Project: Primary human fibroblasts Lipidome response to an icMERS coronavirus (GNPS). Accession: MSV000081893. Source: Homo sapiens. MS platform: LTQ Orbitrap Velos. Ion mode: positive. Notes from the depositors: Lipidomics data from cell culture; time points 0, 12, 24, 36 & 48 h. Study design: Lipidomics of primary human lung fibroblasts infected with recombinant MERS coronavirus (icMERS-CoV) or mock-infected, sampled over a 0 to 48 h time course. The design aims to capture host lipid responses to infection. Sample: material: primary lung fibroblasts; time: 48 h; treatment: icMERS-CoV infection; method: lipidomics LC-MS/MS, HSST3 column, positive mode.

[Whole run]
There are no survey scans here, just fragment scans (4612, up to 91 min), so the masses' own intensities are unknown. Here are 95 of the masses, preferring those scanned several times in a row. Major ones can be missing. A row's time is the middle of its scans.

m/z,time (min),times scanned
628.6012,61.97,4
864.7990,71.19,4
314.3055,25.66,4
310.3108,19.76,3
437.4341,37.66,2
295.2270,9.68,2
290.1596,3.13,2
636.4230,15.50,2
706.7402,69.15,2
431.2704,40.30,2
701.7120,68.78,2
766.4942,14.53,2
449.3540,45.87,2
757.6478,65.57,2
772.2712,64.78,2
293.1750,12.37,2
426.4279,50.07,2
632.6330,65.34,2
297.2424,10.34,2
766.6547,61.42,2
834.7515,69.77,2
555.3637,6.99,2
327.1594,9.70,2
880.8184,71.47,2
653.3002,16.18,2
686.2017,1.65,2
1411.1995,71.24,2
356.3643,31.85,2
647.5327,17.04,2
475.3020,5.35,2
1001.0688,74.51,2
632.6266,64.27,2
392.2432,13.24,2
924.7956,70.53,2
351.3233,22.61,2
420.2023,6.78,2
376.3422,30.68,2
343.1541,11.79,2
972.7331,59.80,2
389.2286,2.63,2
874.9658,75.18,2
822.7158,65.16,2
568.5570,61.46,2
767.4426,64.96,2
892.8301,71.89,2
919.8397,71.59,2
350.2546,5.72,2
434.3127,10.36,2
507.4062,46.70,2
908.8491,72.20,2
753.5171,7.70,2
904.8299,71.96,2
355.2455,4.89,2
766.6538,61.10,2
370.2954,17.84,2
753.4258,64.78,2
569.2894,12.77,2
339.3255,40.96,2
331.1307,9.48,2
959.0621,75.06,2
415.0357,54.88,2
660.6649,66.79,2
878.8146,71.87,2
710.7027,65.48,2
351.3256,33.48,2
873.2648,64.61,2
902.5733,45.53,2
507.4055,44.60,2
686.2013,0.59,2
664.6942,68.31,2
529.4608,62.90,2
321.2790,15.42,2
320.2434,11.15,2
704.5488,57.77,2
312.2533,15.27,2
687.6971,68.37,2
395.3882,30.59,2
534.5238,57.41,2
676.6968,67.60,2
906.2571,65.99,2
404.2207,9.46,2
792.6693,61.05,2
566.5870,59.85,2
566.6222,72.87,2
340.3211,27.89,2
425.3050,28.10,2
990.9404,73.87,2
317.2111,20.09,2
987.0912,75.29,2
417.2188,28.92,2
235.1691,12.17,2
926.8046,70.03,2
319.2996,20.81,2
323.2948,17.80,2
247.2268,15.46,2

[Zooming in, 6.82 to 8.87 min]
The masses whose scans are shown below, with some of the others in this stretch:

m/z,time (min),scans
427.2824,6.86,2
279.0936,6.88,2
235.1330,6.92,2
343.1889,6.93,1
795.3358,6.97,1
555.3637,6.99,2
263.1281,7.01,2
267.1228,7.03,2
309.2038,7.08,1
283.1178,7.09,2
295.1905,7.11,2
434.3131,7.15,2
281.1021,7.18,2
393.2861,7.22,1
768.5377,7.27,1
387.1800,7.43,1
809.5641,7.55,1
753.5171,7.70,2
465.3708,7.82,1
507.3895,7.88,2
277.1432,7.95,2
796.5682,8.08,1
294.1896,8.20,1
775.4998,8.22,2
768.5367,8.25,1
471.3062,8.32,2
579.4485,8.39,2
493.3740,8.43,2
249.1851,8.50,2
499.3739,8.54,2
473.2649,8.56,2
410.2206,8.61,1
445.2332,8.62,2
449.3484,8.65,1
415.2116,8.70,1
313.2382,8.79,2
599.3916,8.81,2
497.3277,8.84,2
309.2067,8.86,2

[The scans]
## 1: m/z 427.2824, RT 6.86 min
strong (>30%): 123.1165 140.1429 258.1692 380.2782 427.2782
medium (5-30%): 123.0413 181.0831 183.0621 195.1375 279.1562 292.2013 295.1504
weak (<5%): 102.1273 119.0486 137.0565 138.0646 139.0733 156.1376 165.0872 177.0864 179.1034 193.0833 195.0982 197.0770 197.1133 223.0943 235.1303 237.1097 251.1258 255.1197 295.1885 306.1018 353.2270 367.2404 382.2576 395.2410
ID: Small ions: 140.1429 C9H18N+, 123.1165 C9H15+. No formula scored well. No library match.

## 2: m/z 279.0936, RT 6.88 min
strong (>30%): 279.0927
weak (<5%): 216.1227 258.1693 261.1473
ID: Tentative composition C18H16OP+. This scan alone may not settle the call.

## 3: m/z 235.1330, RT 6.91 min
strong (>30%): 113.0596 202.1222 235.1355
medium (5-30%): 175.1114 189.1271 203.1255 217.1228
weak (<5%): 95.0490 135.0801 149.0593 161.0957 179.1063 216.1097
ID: Ion C14H19O3+, likely [M+H]+ of C14H18O3; structure open. Estimated probability 0.88.
Peak formulas, by exact mass:
  217.1228 C14H17O2+ (loss of H2O)
  189.1271 C13H17O+ (loss of CH2O2)
  175.1114 C12H15O+ (loss of C2H4O2)
  149.0593 C9H9O2+ (loss of C5H10O)
  113.0596 C6H9O2+
  95.0490 C6H7O+

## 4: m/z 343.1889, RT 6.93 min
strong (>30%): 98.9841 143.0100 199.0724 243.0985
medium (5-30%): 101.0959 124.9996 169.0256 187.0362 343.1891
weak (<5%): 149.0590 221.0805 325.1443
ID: [M+H]+ of C14H31O7P; a weak lead is bis(2-butoxyethyl) 2-hydroxyethyl phosphate, CCCCOCCOP(=O)(OCCO)OCCOCCCC or something close to it. Estimated probability 0.52. Class: Organic phosphoric acids and derivatives.
Structure candidates for C14H31O7P [M+H]+, most likely first:
  bis(2-butoxyethyl) 2-hydroxyethyl phosphate, CCCCOCCOP(=O)(OCCO)OCCOCCCC, p=0.37
  CCCCOCCOCCOP(=O)(O)OCCOCCCC (in silico), p=0.05
  something else, p=0.58
Peak formulas, by exact mass:
  343.1891 C14H32O7P+ (precursor)
  243.0985 C8H20O6P+
  199.0724 C6H16O5P+
  187.0362 C4H12O6P+
  169.0256 C4H10O5P+
  143.0100 C2H8O5P+
  124.9996 C2H6O4P+
  101.0959 C6H13O+
  98.9841 H4O4P+

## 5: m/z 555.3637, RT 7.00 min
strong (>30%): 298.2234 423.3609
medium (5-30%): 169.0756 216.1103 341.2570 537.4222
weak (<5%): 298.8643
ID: Tentative composition C29H51N2O8+. This scan alone may not settle the call.

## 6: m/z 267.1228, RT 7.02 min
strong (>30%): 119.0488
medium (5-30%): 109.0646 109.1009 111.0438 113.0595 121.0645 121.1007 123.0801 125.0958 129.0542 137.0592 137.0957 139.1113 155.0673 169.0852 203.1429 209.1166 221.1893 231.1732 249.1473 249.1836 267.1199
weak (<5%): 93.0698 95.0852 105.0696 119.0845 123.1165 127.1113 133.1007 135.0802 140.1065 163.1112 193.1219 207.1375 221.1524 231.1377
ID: Tentative composition C14H19O5+. Estimated probability 0.59.
Peak formulas, by exact mass:
  267.1199 C14H19O5+ (precursor)
  209.1166 C12H17O3+ (loss of C2H2O2)
  169.0852 C9H13O3+ (loss of C5H6O2)
  163.1112 C11H15O+
  139.1113 C9H15O+
  137.0957 C9H13O+
  137.0592 C8H9O2+
  129.0542 C6H9O3+
  125.0958 C8H13O+
  123.1165 C9H15+
  123.0801 C8H11O+
  121.1007 C9H13+
  121.0645 C8H9O+
  119.0488 C8H7O+
  113.0595 C6H9O2+
  111.0438 C6H7O2+
  109.1009 C8H13+
  109.0646 C7H9O+
  93.0698 C7H9+

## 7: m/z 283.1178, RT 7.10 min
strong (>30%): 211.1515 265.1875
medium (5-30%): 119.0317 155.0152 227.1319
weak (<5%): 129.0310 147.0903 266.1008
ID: Tentative composition C14H19O6+. This scan alone may not settle the call. Some main peaks are unassigned, so the spectrum may be mixed.

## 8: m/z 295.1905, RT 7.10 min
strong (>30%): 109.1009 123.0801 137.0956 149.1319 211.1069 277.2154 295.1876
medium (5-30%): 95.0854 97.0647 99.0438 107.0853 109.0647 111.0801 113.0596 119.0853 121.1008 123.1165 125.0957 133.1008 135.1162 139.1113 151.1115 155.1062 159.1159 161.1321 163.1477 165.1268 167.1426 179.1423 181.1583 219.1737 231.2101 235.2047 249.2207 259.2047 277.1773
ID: The ion is C17H27O4+. Estimated probability 0.98.
Peak formulas, by exact mass:
  295.1876 C17H27O4+ (precursor)
  277.1773 C17H25O3+ (loss of H2O)
  219.1737 C15H23O+ (loss of C2H4O3)
  181.1583 C12H21O+
  179.1423 C12H19O+
  167.1426 C11H19O+
  165.1268 C11H17O+
  163.1477 C12H19+
  161.1321 C12H17+
  159.1159 C12H15+
  155.1062 C9H15O2+
  151.1115 C10H15O+
  149.1319 C11H17+
  139.1113 C9H15O+
  137.0956 C9H13O+
  135.1162 C10H15+
  133.1008 C10H13+
  125.0957 C8H13O+
  123.1165 C9H15+
  123.0801 C8H11O+
  121.1008 C9H13+
  119.0853 C9H11+
  113.0596 C6H9O2+
  111.0801 C7H11O+
  109.1009 C8H13+
  109.0647 C7H9O+
  107.0853 C8H11+
  99.0438 C5H7O2+
  97.0647 C6H9O+
  95.0854 C7H11+

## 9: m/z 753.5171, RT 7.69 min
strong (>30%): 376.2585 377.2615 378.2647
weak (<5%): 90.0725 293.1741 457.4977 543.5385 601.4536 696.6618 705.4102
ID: The ion at 377.2615 would be the monomer if this is a proton-bound dimer. Formula candidates: C41H74N2O8P+, score 0.11. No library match.

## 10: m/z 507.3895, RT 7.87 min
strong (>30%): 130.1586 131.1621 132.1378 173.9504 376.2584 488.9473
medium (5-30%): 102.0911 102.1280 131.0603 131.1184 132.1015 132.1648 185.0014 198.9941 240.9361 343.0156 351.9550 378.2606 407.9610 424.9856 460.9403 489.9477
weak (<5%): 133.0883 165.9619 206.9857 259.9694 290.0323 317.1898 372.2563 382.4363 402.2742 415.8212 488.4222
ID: Small ions: 132.1378 C7H18NO+, 131.1184 C6H15N2O+, 130.1586 C8H20N+, 102.1280 C6H16N+. No formula scored well. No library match.

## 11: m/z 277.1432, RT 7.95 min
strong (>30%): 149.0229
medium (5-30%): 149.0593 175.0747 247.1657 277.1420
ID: Ion C16H21O4+, likely [M+H]+ of C16H20O4; structure open. Estimated probability 0.74.
Peak formulas, by exact mass:
  277.1420 C16H21O4+ (precursor)
  175.0747 C11H11O2+
  149.0593 C9H9O2+
  149.0229 C8H5O3+

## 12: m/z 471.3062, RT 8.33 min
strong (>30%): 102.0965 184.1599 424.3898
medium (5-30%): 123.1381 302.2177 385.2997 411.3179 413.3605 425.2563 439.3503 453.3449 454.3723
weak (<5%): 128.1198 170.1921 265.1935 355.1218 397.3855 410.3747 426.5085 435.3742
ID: Tentative composition C24H43N2O7+. This scan alone may not settle the call. Some main peaks are unassigned, so the spectrum may be mixed.

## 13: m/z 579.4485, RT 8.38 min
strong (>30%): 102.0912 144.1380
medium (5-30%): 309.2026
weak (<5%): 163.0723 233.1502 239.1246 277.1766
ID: Formula candidates: C30H64N2O6P+, score 0.34. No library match.

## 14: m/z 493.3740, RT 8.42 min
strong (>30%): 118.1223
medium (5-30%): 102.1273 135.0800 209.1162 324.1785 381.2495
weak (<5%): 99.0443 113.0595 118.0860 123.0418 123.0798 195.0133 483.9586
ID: Small ions: 118.1223 C6H16NO+, 102.1273 C6H16N+. No formula scored well. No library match.

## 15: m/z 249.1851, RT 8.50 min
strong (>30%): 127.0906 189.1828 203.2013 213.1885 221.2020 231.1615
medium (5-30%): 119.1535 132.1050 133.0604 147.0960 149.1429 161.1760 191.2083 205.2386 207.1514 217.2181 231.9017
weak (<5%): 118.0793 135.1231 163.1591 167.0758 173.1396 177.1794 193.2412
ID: Tentative composition C16H25O2+. This scan alone may not settle the call. Some main peaks are unassigned, so the spectrum may be mixed.

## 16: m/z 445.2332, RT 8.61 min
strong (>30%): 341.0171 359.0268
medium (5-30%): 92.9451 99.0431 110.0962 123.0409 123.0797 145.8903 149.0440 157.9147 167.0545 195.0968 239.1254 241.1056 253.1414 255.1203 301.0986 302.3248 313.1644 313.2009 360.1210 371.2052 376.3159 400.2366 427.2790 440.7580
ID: Reads as siloxane background ion. This scan alone may not settle the call. Estimated probability 0.93.

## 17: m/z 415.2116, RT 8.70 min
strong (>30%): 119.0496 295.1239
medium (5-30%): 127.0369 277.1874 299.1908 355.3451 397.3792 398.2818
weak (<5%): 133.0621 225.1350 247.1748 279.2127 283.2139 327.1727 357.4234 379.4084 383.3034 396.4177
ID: Tentative composition C24H31O6+. Estimated probability 0.57.
Peak formulas, by exact mass:
  119.0496 C8H7O+

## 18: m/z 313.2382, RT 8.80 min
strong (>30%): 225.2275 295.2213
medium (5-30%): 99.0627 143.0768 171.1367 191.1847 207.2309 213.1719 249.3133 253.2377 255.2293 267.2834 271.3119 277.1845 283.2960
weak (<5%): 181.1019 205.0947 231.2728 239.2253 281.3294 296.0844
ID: Tentative composition C18H33O4+. This scan alone may not settle the call. Some main peaks are unassigned, so the spectrum may be mixed.

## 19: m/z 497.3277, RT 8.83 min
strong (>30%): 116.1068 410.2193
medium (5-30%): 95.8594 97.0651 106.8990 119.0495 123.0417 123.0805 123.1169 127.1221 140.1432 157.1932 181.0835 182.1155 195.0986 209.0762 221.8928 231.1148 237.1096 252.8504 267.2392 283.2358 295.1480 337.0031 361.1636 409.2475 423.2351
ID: Small ions: 140.1432 C9H18N+, 127.1221 C7H15N2+, 123.1169 C9H15+, 97.0651 C6H9O+. No formula scored well. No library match.

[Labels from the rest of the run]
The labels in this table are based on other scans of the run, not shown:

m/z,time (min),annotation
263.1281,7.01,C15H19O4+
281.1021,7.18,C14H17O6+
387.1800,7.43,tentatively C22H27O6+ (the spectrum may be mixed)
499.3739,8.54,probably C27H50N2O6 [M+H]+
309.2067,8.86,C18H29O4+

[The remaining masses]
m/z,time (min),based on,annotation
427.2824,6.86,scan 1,unassigned
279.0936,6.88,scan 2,tentatively C18H16OP+
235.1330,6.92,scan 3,probably C14H18O3 [M+H]+
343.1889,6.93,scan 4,"tentatively bis(2-butoxyethyl) 2-hydroxyethyl phosphate or an isomer, C14H31O7P [M+H]+, usually a lab contaminant"
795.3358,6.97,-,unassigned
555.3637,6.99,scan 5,tentatively C29H51N2O8+
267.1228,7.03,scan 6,tentatively C14H19O5+
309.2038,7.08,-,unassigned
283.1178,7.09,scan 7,tentatively C14H19O6+ (the spectrum may be mixed)
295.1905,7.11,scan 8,C17H27O4+
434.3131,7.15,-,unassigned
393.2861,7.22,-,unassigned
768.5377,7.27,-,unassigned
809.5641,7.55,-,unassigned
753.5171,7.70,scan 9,unassigned
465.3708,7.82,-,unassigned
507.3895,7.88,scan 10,unassigned
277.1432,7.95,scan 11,probably C16H20O4 [M+H]+
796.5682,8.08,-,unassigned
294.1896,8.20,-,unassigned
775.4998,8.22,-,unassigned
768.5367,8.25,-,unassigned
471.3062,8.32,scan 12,tentatively C24H43N2O7+ (the spectrum may be mixed)
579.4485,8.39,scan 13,unassigned
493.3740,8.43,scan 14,unassigned
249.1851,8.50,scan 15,tentatively C16H25O2+ (the spectrum may be mixed)
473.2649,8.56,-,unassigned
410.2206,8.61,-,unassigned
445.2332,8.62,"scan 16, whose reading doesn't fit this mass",unassigned
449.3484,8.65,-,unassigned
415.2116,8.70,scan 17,tentatively C24H31O6+
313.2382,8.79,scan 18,tentatively C18H33O4+ (the spectrum may be mixed)
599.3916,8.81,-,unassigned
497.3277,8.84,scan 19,unassigned